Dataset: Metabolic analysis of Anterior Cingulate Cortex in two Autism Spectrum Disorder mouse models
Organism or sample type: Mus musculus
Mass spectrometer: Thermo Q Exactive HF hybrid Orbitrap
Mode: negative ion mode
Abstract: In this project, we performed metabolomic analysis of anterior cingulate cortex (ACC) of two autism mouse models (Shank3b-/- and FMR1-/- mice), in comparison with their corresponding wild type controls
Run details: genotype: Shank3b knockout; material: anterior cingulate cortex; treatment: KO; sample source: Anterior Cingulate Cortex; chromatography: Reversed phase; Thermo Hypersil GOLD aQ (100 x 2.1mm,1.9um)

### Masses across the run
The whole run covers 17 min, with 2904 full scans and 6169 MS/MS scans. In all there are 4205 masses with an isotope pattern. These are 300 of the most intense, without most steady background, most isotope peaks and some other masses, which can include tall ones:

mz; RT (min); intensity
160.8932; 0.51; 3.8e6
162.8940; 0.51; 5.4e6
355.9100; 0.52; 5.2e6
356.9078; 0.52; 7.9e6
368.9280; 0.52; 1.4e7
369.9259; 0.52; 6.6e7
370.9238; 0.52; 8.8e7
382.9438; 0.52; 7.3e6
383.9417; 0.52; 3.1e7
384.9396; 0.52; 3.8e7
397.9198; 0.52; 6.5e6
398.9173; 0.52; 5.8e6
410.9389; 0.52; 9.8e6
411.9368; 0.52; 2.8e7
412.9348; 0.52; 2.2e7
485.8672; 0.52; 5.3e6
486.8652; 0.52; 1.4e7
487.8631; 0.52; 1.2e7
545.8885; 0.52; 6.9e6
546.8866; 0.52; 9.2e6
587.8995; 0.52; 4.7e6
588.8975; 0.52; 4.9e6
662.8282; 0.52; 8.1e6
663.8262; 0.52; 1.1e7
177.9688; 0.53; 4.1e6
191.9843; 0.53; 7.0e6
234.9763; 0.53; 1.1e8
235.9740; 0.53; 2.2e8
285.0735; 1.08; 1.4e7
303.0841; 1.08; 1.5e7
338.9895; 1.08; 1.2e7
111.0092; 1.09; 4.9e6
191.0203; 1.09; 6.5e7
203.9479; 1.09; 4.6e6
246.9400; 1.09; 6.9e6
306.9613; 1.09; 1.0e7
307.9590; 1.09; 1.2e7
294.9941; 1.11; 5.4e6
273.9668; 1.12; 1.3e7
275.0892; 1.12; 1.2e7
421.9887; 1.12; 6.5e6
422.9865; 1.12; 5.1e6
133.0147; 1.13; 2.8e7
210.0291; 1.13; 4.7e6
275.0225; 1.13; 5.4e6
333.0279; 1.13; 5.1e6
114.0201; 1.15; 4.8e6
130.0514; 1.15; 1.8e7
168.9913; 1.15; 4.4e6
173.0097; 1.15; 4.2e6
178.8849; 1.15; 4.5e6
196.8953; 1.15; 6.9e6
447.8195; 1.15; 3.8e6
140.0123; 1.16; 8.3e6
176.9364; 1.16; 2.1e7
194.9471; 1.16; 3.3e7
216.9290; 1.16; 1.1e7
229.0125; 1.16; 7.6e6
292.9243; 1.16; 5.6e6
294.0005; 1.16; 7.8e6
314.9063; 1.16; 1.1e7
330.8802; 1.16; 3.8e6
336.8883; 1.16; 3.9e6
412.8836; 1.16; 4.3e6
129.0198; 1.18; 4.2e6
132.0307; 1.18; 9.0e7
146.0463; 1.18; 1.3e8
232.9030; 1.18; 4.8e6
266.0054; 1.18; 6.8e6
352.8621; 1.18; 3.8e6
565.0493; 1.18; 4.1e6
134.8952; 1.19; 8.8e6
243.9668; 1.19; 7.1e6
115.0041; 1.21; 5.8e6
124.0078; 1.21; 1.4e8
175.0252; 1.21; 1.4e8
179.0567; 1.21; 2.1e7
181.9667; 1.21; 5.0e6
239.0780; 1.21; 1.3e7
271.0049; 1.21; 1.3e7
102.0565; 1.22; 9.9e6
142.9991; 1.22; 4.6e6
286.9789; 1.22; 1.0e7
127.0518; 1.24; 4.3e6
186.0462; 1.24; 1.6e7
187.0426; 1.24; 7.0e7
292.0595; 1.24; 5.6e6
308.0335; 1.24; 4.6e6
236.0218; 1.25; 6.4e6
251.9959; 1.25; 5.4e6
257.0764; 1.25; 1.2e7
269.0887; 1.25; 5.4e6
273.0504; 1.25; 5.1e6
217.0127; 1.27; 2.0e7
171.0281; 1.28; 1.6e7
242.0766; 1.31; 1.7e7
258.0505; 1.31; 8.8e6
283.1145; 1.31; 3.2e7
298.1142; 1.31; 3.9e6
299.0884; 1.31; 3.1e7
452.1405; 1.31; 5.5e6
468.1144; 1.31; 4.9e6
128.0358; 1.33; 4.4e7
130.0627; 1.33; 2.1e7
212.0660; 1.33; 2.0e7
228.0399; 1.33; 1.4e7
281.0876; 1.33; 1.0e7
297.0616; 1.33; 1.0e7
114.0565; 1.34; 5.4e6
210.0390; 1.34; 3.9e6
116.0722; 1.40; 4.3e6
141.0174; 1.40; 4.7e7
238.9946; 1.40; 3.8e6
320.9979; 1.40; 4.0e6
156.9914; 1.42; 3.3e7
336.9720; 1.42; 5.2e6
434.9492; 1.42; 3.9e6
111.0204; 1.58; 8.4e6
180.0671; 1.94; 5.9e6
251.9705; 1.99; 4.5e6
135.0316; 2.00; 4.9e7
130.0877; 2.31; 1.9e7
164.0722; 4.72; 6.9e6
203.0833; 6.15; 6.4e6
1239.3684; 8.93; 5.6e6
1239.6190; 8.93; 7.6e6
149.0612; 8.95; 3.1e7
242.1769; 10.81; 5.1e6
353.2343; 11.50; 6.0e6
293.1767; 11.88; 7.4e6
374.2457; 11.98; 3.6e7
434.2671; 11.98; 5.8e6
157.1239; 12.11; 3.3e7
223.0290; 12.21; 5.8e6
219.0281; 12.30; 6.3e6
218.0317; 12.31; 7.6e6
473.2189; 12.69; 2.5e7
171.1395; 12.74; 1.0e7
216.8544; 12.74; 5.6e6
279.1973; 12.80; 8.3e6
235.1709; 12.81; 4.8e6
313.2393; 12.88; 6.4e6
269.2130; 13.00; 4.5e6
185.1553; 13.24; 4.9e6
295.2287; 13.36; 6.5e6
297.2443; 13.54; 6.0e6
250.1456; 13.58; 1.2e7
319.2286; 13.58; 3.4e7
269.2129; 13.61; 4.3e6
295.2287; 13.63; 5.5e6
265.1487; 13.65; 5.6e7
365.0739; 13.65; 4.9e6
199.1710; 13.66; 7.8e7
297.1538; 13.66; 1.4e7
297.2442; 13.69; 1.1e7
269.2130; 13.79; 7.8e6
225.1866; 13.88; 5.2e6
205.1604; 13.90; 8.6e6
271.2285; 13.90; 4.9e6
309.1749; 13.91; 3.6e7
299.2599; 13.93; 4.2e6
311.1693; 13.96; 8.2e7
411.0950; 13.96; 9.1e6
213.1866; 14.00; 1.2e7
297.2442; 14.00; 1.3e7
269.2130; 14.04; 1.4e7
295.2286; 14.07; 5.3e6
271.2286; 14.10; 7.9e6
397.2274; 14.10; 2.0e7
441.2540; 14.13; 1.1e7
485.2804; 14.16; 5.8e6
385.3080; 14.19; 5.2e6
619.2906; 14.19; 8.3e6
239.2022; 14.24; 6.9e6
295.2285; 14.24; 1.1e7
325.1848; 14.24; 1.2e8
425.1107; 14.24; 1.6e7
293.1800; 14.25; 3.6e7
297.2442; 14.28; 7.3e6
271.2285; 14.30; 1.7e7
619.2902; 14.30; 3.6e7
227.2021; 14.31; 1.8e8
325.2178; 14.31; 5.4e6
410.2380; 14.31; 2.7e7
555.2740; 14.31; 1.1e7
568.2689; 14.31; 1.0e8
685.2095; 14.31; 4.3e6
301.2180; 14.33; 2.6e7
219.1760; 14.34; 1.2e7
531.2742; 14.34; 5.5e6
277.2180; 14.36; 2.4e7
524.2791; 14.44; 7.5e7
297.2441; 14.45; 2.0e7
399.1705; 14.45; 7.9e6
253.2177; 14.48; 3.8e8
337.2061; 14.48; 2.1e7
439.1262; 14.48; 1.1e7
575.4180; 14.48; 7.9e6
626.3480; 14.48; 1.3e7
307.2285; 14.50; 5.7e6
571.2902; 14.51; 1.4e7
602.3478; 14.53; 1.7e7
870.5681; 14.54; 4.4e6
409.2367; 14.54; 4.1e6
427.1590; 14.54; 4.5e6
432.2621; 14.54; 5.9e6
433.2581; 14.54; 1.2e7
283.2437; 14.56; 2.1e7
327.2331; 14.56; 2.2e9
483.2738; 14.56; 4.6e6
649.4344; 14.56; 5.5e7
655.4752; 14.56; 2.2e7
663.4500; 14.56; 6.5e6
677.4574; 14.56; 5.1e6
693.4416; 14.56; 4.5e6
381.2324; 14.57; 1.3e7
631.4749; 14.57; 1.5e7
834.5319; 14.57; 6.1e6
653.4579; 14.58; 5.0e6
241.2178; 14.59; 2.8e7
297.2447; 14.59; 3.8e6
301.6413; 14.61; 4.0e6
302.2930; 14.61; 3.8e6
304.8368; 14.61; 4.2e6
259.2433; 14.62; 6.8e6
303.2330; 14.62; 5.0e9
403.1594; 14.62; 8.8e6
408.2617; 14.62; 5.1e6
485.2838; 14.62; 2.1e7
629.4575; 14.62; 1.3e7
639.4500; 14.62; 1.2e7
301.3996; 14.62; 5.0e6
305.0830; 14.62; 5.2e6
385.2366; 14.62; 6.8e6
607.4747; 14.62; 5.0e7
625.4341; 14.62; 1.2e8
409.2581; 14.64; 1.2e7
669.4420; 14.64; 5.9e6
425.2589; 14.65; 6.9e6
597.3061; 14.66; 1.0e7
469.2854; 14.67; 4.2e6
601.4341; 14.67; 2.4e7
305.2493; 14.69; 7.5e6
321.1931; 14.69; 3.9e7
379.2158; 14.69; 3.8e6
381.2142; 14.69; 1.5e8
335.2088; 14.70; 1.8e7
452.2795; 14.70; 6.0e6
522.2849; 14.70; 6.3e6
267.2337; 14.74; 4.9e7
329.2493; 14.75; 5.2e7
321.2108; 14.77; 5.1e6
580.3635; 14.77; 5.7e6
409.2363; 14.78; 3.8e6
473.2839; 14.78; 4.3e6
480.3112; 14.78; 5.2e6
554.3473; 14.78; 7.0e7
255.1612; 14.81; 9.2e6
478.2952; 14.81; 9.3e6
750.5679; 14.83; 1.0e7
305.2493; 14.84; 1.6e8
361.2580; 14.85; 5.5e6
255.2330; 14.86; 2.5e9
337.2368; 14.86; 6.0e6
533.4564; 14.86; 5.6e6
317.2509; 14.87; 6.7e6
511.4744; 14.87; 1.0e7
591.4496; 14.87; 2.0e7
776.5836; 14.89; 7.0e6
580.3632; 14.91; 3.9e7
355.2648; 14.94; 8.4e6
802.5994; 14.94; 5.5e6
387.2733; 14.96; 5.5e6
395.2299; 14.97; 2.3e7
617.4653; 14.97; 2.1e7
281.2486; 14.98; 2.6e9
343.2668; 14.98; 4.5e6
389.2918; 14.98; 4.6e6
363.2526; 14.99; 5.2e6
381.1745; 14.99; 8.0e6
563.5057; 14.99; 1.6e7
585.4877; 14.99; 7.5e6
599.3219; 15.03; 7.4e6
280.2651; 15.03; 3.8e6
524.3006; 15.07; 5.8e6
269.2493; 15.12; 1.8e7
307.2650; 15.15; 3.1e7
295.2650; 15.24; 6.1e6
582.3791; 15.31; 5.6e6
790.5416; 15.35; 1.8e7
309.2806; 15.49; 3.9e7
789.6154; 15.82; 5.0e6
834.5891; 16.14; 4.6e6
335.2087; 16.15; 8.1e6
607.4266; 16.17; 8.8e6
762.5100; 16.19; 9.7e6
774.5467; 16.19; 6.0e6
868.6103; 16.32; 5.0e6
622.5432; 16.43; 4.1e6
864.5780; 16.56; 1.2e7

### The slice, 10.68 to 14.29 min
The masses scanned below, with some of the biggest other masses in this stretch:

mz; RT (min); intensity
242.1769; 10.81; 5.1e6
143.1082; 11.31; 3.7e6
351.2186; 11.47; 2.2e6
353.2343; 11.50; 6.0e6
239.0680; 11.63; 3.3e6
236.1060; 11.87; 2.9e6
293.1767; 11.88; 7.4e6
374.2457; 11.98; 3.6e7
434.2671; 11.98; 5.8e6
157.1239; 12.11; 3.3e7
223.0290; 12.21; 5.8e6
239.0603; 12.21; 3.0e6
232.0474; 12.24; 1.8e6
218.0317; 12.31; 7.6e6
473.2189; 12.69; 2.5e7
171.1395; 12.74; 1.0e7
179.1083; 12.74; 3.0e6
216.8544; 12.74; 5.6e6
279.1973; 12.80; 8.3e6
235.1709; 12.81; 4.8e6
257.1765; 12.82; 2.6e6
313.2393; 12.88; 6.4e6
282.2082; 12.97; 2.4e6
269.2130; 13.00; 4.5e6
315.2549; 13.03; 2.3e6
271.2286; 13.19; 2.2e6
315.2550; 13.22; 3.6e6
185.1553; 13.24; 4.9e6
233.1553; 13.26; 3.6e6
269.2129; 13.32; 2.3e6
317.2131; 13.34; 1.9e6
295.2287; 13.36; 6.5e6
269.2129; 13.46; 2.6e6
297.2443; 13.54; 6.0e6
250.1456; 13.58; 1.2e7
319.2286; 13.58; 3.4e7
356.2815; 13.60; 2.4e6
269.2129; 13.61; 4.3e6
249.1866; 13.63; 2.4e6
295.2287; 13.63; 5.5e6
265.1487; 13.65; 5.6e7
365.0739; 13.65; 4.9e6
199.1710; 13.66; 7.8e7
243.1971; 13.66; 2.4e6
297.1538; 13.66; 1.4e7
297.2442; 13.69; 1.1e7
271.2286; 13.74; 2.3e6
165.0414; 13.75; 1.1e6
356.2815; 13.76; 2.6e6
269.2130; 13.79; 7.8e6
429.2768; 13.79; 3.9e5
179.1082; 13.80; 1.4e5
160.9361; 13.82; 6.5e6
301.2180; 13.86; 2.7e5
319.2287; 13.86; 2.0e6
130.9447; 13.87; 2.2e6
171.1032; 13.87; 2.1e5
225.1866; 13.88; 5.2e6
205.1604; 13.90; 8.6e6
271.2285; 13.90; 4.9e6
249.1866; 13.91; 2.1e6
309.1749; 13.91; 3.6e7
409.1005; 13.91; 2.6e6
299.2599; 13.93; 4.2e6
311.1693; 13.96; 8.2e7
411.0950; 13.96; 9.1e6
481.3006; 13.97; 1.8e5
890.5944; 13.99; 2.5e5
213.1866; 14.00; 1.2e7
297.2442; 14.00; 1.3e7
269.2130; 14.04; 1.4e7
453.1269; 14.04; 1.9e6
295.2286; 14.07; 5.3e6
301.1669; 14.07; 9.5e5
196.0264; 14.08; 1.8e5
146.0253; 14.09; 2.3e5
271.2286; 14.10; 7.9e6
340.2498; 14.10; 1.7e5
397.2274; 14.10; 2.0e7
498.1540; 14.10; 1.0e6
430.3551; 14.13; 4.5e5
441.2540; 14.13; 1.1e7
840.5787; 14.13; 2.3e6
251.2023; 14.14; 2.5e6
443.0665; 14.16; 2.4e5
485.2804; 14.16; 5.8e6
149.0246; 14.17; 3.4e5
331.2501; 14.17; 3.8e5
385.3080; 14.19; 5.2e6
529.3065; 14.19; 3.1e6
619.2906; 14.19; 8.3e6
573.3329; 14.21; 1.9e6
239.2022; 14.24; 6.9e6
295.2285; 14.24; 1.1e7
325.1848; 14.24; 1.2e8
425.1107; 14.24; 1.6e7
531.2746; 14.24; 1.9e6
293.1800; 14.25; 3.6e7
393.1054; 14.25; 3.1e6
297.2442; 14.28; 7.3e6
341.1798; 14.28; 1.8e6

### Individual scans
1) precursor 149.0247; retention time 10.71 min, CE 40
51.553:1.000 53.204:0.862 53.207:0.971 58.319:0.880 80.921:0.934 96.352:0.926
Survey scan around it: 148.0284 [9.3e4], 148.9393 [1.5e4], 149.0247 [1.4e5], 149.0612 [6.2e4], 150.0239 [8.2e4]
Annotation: The ion is C8H5O3-. A better scan would help confirm this. Much of the strong signal is not assigned to this ion.

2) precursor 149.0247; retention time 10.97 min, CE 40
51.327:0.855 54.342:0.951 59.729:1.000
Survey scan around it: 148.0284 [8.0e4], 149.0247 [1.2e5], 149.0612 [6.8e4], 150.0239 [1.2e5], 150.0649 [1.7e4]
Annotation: Ion formula probably C8H5O3-. A better scan would help confirm this. Much of the strong signal is not assigned to this ion.

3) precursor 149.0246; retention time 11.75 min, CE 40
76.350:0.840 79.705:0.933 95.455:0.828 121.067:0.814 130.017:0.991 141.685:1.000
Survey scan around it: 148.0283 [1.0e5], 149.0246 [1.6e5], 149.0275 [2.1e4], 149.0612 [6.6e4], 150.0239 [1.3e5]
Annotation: Ion formula probably C8H5O3-. A better scan would help confirm this. Much of the strong signal is not assigned to this ion.

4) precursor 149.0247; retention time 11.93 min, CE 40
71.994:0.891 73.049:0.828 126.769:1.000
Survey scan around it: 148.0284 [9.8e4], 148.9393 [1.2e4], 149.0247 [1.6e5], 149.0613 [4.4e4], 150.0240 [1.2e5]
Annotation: Ion formula probably C8H5O3-. A better scan would help confirm this. Much of the strong signal is not assigned to this ion.

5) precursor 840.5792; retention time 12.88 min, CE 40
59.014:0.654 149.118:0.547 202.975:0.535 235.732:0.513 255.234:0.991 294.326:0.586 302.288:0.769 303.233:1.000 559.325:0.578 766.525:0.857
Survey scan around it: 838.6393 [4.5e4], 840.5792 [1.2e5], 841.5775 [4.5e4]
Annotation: Likely the lipid PC 36:4 (C44H80NO8P, [M+CH3COO]-).

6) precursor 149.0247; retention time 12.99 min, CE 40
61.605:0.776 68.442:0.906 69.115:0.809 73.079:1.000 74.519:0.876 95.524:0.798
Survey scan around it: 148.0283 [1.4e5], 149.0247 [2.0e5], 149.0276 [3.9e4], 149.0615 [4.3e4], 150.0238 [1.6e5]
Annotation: The ion is C8H5O3-. A better scan would help confirm this. Much of the strong signal is not assigned to this ion.

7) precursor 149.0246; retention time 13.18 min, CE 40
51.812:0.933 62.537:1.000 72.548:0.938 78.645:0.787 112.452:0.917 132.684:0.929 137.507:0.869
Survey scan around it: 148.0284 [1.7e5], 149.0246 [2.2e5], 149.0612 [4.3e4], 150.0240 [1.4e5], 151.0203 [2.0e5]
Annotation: Ion formula probably C8H5O3-. A better scan would help confirm this. Much of the strong signal is not assigned to this ion.

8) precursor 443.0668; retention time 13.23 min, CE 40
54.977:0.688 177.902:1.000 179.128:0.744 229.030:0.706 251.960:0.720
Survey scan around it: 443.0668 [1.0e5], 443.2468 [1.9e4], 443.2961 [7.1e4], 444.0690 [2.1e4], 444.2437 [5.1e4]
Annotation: Reads as inorganic or metal-containing ion.

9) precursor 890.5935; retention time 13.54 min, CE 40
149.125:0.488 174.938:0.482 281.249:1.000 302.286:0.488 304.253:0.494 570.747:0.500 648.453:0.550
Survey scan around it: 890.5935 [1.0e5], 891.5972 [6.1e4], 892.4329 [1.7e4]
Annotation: Ion formula probably C50H85NO10P-. Class: Glycerophospholipids.
Peak assignments: m/z 648.453 C38H65O6P-•; m/z 302.286 C21H36N-; m/z 281.249 C18H33O2-

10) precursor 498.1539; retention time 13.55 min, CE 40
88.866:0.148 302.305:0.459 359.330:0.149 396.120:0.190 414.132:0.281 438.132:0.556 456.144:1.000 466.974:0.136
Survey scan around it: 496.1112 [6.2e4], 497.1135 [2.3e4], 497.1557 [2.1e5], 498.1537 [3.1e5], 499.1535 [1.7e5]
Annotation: Mass differences fit C2H2O to 456.144, C2H4O2 to 438.132. No formula scored well. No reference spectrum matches.

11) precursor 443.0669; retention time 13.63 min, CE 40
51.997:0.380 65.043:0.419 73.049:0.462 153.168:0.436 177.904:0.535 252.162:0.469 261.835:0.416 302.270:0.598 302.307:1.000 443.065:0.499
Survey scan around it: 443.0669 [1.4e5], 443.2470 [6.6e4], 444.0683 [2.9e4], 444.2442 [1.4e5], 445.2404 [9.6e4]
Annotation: Reads as inorganic or metal-containing ion. A better scan would help confirm this.

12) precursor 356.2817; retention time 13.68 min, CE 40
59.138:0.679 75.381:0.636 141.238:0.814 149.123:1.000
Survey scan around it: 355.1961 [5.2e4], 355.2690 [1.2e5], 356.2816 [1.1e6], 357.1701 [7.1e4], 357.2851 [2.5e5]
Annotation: Ion formula probably C20H38NO4-. A better scan would help confirm this. Much of the strong signal is not assigned to this ion.

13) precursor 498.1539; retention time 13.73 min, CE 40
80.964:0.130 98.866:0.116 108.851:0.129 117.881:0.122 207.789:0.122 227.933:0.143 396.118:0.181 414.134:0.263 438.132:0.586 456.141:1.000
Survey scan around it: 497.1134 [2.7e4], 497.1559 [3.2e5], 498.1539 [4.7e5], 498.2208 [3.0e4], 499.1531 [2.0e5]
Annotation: Mass differences fit C2H4O2 to 438.132. Ranked ion formulas (unconfirmed): C24H24N3O9- 0.11. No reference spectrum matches.

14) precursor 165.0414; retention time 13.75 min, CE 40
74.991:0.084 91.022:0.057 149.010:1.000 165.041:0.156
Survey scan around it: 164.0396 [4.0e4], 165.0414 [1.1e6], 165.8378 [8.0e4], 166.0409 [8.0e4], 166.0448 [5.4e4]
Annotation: Ranked ion formulas (unconfirmed): C6H13OS2- 0.54. The first would be C6H14OS2 as [M-H]-. If C6H13OS2-: fragment formulas: 149.010 C5H9OS2-, 91.022 C3H7OS-, 74.991 C2H3OS-. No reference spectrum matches.

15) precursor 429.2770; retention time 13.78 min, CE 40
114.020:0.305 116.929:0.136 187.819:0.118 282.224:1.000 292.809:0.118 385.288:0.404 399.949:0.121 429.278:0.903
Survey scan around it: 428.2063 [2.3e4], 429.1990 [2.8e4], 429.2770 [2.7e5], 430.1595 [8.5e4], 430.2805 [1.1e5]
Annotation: Ion formula probably C25H37N2O4-.
Peak assignments: m/z 429.278 C25H37N2O4- (precursor); m/z 385.288 C24H37N2O2-; m/z 282.224 C20H28N-; m/z 114.020 C4H4NO3-
Candidates for C25H38N2O4 [M-H]-, with the chance of each: CC(NC(=O)CON=C1C=C2CCC3C(CCC4(C)C(C)CCC34)C2(C)CC1)C(=O)O (in silico) (0.15); none of these (0.85)

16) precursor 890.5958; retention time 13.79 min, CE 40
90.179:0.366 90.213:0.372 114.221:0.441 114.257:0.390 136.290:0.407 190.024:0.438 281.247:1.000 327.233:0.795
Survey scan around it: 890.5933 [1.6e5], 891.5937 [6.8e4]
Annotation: The ion is C50H85NO10P-. A better scan would help confirm this.

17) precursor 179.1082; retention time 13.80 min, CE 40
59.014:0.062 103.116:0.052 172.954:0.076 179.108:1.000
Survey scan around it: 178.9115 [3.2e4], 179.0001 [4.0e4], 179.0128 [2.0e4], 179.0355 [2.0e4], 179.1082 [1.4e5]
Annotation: Ion formula probably C11H15O2-.

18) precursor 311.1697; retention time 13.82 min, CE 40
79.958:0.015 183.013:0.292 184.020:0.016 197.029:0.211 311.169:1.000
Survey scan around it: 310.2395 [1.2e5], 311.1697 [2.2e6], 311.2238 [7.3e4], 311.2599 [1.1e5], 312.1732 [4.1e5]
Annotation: Ion C17H27O3S-, likely [M-H]- of C17H28O3S; structure open. Class: Benzene and substituted derivatives.
Peak assignments: m/z 311.169 C17H27O3S- (precursor); m/z 197.029 C9H9O3S-; m/z 183.013 C8H7O3S-
Candidates for C17H28O3S [M-H]-, with the chance of each: 4-undecan-3-ylbenzenesulfonic acid, CCCCCCCCC(CC)c1ccc(S(=O)(=O)O)cc1 (0.13); 4-undecan-6-ylbenzenesulfonic acid, CCCCCC(CCCCC)c1ccc(S(=O)(=O)O)cc1 (0.11); C11-LAS, CCCCCCC(CCCC)c1ccc(S(=O)(=O)O)cc1 (0.07); 4-undecan-2-ylbenzenesulfonic acid, CCCCCCCCCC(C)c1ccc(S(=O)(=O)O)cc1 (0.07); none of these (0.62)

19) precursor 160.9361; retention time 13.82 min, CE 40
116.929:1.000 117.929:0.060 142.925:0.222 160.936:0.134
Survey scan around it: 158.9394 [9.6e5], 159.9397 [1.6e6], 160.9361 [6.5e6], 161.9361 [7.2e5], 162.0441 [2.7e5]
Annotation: Reads as inorganic or metal-containing ion.

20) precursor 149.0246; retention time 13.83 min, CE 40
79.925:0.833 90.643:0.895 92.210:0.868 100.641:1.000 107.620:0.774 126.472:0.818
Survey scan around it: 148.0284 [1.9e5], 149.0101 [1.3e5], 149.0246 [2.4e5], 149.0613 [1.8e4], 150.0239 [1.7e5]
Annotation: Ion formula probably C8H5O3-. A better scan would help confirm this. Much of the strong signal is not assigned to this ion.

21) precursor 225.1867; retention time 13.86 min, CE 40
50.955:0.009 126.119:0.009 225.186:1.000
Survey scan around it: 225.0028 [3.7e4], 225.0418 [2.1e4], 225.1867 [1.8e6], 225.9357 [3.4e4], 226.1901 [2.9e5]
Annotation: The ion is C14H25O2-. A better scan would help confirm this.

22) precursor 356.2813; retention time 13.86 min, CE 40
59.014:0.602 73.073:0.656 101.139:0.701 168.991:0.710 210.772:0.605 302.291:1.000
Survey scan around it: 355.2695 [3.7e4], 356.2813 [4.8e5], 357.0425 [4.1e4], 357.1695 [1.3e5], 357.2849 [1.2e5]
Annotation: Ion formula probably C20H38NO4-. A better scan would help confirm this. Much of the strong signal is not assigned to this ion.

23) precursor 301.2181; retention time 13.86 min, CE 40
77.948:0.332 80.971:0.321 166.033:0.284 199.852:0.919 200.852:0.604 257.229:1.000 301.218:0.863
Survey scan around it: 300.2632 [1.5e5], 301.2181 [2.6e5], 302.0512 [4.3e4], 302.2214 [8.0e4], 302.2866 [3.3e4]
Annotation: Ion C20H29O2-, likely [M-H]- of C20H30O2; structure open. Much of the strong signal is not assigned to this ion.

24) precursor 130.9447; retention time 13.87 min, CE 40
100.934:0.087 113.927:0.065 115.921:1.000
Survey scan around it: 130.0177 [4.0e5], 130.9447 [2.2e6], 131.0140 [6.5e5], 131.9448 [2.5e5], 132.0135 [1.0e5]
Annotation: Reads as inorganic or metal-containing ion.

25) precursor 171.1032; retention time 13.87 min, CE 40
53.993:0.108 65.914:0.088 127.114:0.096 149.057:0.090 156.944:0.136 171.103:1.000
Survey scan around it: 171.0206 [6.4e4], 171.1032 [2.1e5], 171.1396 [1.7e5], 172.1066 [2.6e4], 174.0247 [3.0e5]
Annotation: Ion formula probably C9H15O3-. The spectrum may be mixed.

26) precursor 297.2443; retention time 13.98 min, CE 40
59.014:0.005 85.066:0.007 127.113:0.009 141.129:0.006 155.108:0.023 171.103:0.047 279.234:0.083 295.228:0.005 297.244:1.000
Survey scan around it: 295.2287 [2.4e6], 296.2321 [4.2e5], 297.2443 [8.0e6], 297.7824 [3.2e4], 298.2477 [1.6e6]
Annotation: The ion is C18H33O3-. Class: Fatty Acyls.
Peak assignments: m/z 297.244 C18H33O3- (precursor); m/z 279.234 C18H31O2-; m/z 171.103 C9H15O3-; m/z 155.108 C9H15O2-; m/z 141.129 C9H17O-; m/z 127.113 C8H15O-; m/z 85.066 C5H9O-; m/z 59.014 C2H3O2-

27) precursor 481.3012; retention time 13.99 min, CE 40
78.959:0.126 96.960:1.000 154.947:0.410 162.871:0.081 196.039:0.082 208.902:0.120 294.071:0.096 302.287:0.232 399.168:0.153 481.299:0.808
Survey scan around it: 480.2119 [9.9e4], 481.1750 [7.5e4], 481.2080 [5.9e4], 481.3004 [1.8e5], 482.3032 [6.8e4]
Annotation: Ion C27H45O5S-, likely [M-H]- of C27H46O5S; structure open. The spectrum may be mixed.

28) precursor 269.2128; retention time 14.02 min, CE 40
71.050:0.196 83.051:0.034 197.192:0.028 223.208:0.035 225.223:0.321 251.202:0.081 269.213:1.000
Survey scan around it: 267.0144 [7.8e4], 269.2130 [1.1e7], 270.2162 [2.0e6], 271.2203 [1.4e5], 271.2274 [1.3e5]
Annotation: The ion is C16H29O3-. Class: Fatty Acyls.
Peak assignments: m/z 269.213 C16H29O3- (precursor); m/z 251.202 C16H27O2-; m/z 225.223 C15H29O-; m/z 223.208 C15H27O-; m/z 197.192 C13H25O-; m/z 83.051 C5H7O-; m/z 71.050 C4H7O-

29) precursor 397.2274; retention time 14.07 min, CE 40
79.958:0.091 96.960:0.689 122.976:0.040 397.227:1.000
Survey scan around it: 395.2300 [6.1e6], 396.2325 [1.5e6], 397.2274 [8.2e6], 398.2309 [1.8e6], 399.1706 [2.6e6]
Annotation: [M-H]- of C18H38O7S; a weak lead is 2-[2-(2-dodecoxyethoxy)ethoxy]ethyl hydrogen sulfate, CCCCCCCCCCCCOCCOCCOCCOS(=O)(=O)O or something close to it. Class: Organic sulfuric acids and derivatives.
Peak assignments: m/z 397.227 C18H37O7S- (precursor); m/z 122.976 C2H3O4S-; m/z 96.960 HO4S-

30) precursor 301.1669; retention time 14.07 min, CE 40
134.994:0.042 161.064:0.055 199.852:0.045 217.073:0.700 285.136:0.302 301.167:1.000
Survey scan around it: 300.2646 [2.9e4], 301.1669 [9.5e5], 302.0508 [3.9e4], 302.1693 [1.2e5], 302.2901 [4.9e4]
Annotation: Ranked ion formulas (unconfirmed): C15H25O6- 0.88. The first would be C15H26O6 as [M-H]-. If C15H25O6-: assigned ions: 285.136 C14H21O6-, 217.073 C9H13O6-, 134.994 C3H3O6-. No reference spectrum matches.

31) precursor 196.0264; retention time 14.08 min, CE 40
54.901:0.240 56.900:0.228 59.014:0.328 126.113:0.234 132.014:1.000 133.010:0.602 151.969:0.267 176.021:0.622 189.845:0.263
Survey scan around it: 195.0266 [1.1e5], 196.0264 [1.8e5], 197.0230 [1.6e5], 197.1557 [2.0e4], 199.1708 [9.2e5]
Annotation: Mass differences fit HF to 176.021. No formula scored well. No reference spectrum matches.

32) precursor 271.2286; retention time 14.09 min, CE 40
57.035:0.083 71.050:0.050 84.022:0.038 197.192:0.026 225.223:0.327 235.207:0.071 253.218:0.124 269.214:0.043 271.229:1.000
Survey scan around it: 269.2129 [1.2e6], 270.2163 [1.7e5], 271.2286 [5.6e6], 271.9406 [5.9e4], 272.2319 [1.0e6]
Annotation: The ion is C16H31O3-. Class: Fatty Acyls.
Peak assignments: m/z 271.229 C16H31O3- (precursor); m/z 253.218 C16H29O2-; m/z 235.207 C16H27O-; m/z 225.223 C15H29O-; m/z 197.192 C13H25O-; m/z 71.050 C4H7O-; m/z 57.035 C3H5O-

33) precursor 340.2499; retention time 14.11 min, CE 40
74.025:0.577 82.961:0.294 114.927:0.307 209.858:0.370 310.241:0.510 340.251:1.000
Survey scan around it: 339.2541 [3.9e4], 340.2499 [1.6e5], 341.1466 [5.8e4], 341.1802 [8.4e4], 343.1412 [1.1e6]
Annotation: Ion formula probably C19H34NO4-. Class: Carboxylic acids and derivatives.
Peak assignments: m/z 340.251 C19H34NO4- (precursor); m/z 310.241 C18H32NO3-; m/z 74.025 C2H4NO2-
Candidates for C19H35NO4 [M-H]-, with the chance of each: CCCCCCCCCC(=O)CCCCCCC(=O)NCC(=O)O (in silico) (0.09); CCCCCCCCC(=O)CCCCCCCC(=O)NCC(=O)O (in silico) (0.03); none of these (0.88)

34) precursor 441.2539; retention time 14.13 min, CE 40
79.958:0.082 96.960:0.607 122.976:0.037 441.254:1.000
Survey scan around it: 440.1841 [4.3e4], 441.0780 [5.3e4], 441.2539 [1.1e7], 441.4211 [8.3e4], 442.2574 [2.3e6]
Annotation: [M-H]- of C20H42O8S; a weak lead is CCCCCCCCCCCCOCCOCCOCCOCCOS(=O)(=O)O or something close to it.
Peak assignments: m/z 441.254 C20H41O8S- (precursor); m/z 122.976 C2H3O4S-; m/z 96.960 HO4S-

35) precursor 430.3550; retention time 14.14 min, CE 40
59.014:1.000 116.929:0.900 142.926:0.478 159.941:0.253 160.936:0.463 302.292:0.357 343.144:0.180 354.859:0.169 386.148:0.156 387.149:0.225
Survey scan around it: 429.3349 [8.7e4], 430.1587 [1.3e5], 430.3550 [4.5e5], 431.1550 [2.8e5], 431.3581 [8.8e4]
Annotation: Ion formula probably C24H48NO5-. Much of the strong signal is not assigned to this ion.

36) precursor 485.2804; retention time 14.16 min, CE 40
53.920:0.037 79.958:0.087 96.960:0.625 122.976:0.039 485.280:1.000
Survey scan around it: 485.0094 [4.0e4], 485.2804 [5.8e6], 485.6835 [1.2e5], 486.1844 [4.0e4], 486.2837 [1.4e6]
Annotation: [M-H]- of C22H46O9S; a weak lead is C12-alkyl-5-ethoxy-sulfate, CCCCCCCCCCCCOCCOCCOCCOCCOCCOS(=O)(=O)O or something close to it. Class: Organic sulfuric acids and derivatives.
Peak assignments: m/z 485.280 C22H45O9S- (precursor); m/z 122.976 C2H3O4S-; m/z 96.960 HO4S-

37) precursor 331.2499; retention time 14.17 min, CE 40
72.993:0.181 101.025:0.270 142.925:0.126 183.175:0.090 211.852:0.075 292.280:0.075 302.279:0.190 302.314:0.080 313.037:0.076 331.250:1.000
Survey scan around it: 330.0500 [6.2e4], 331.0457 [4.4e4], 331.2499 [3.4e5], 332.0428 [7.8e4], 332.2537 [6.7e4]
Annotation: Ion formula probably C18H35O5-. A better scan would help confirm this.

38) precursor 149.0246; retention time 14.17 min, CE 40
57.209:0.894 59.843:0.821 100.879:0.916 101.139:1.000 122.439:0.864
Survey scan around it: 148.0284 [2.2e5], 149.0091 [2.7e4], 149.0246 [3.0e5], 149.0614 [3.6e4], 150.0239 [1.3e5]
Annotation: Ion formula probably C8H5O3-. A better scan would help confirm this. Much of the strong signal is not assigned to this ion.

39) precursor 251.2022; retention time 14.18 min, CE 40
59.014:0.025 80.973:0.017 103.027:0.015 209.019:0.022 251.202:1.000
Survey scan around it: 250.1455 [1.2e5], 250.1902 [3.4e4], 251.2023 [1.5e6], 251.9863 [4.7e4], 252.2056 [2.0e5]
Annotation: Ion formula probably C16H27O2-.

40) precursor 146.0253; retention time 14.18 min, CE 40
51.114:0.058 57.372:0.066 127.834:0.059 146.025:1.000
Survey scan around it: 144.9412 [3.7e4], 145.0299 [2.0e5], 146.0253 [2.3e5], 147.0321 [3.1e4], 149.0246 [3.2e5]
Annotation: Ion formula probably C8H4NO2-. A better scan would help confirm this.

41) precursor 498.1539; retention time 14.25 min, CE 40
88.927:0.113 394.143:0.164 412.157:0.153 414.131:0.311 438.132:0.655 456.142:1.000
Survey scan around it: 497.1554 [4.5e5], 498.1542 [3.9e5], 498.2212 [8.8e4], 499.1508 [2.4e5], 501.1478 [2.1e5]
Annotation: Mass differences fit C2H2O to 456.142, C2H4O2 to 438.132. No formula scored well. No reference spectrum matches.

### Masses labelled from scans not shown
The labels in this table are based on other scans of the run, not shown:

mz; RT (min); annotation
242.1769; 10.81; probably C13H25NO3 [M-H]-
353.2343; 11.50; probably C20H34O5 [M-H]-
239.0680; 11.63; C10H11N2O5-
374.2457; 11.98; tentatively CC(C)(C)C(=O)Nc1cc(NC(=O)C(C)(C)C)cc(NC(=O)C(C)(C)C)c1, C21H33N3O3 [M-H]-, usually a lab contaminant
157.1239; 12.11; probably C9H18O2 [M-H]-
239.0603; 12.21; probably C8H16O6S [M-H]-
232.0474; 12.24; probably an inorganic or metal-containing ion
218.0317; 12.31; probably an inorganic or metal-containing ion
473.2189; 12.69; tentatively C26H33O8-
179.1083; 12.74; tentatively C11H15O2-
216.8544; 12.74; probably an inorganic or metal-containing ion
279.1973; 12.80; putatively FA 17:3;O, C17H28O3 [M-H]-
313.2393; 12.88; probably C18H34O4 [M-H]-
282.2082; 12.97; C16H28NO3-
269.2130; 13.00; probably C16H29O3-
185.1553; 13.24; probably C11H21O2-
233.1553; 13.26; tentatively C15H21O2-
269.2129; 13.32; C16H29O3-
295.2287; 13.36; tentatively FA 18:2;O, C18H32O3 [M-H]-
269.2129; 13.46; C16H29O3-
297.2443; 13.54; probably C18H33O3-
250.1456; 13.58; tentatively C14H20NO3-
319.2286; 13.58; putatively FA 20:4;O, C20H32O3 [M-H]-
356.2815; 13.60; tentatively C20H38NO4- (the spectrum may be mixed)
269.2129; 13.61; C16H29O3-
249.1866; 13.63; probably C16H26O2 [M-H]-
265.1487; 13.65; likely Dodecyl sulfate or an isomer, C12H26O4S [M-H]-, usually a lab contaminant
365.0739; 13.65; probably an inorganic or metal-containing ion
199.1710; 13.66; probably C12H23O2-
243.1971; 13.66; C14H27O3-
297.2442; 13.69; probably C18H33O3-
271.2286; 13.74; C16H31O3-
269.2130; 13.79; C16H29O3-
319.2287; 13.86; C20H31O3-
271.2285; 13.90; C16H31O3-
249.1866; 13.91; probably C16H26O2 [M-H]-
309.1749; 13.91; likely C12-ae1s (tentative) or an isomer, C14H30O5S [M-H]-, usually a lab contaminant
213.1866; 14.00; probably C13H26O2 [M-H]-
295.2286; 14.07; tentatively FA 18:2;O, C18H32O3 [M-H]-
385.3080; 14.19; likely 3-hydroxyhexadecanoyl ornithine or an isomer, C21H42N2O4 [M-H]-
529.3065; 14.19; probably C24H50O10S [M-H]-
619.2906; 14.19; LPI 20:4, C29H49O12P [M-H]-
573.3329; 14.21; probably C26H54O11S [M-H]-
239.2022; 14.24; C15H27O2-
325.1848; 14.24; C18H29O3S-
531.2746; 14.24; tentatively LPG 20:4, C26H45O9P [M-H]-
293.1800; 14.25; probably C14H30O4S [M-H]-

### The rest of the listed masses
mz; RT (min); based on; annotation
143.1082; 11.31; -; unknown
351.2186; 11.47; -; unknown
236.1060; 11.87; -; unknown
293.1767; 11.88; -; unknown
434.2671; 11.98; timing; probably [M+CH3COO]- of the molecule that gives 374.2457 (C21H33N3O3), usually a lab contaminant
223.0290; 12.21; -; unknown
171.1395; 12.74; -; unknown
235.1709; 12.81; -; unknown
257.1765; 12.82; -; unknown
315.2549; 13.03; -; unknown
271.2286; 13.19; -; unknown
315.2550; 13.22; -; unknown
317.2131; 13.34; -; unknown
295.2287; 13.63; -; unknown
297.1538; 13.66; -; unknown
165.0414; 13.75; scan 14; unknown
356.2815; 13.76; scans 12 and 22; tentatively C20H38NO4- (the spectrum may be mixed)
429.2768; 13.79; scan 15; tentatively C25H37N2O4-
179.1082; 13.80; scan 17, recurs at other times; tentatively C11H15O2- (perhaps background, or a peak's tail)
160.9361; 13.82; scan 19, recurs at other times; probably an inorganic or metal-containing ion (perhaps background, or a peak's tail)
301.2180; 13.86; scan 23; probably C20H30O2 [M-H]- (the spectrum may be mixed)
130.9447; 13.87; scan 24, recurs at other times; probably an inorganic or metal-containing ion (perhaps background, or a peak's tail)
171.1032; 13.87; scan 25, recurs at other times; tentatively C9H15O3- (the spectrum may be mixed) (perhaps background, or a peak's tail)
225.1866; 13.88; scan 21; probably C14H25O2-
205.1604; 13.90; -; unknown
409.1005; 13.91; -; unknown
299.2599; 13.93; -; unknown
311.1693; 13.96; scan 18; probably C17H28O3S [M-H]-
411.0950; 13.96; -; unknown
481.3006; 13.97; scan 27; probably C27H46O5S [M-H]- (the spectrum may be mixed)
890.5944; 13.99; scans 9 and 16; tentatively C50H85NO10P-
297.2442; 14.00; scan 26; C18H33O3-
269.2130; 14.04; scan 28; C16H29O3-
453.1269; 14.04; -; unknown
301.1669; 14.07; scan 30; unknown
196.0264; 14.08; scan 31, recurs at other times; unknown (perhaps background, or a peak's tail)
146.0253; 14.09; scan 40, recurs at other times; tentatively C8H4NO2- (perhaps background, or a peak's tail)
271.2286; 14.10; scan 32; C16H31O3-
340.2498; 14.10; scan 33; tentatively C19H34NO4-
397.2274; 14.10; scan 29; tentatively 2-[2-(2-dodecoxyethoxy)ethoxy]ethyl hydrogen sulfate or an isomer, C18H38O7S [M-H]-, usually a lab contaminant
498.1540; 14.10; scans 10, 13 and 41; unknown
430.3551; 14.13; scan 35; tentatively C24H48NO5- (the spectrum may be mixed)
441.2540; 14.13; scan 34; tentatively CCCCCCCCCCCCOCCOCCOCCOCCOS(=O)(=O)O or an isomer, C20H42O8S [M-H]-, usually a lab contaminant
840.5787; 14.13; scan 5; likely PC 36:4, C44H80NO8P [M+CH3COO]-
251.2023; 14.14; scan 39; tentatively C16H27O2-
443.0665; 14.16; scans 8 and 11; probably an inorganic or metal-containing ion
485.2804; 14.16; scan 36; tentatively C12-alkyl-5-ethoxy-sulfate or an isomer, C22H46O9S [M-H]-, usually a lab contaminant
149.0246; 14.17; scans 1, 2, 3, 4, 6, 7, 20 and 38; probably C8H5O3- (the spectrum may be mixed)
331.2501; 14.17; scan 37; tentatively C18H35O5-
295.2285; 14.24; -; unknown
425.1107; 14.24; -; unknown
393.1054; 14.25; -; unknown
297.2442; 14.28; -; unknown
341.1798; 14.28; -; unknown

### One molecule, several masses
- At 11.98 min, 2 masses probably come from one molecule, tentatively CC(C)(C)C(=O)Nc1cc(NC(=O)C(C)(C)C)cc(NC(=O)C(C)(C)C)c1 (C21H33N3O3), usually a lab contaminant: 374.2457 [M-H]- and 434.2671 [M+CH3COO]-.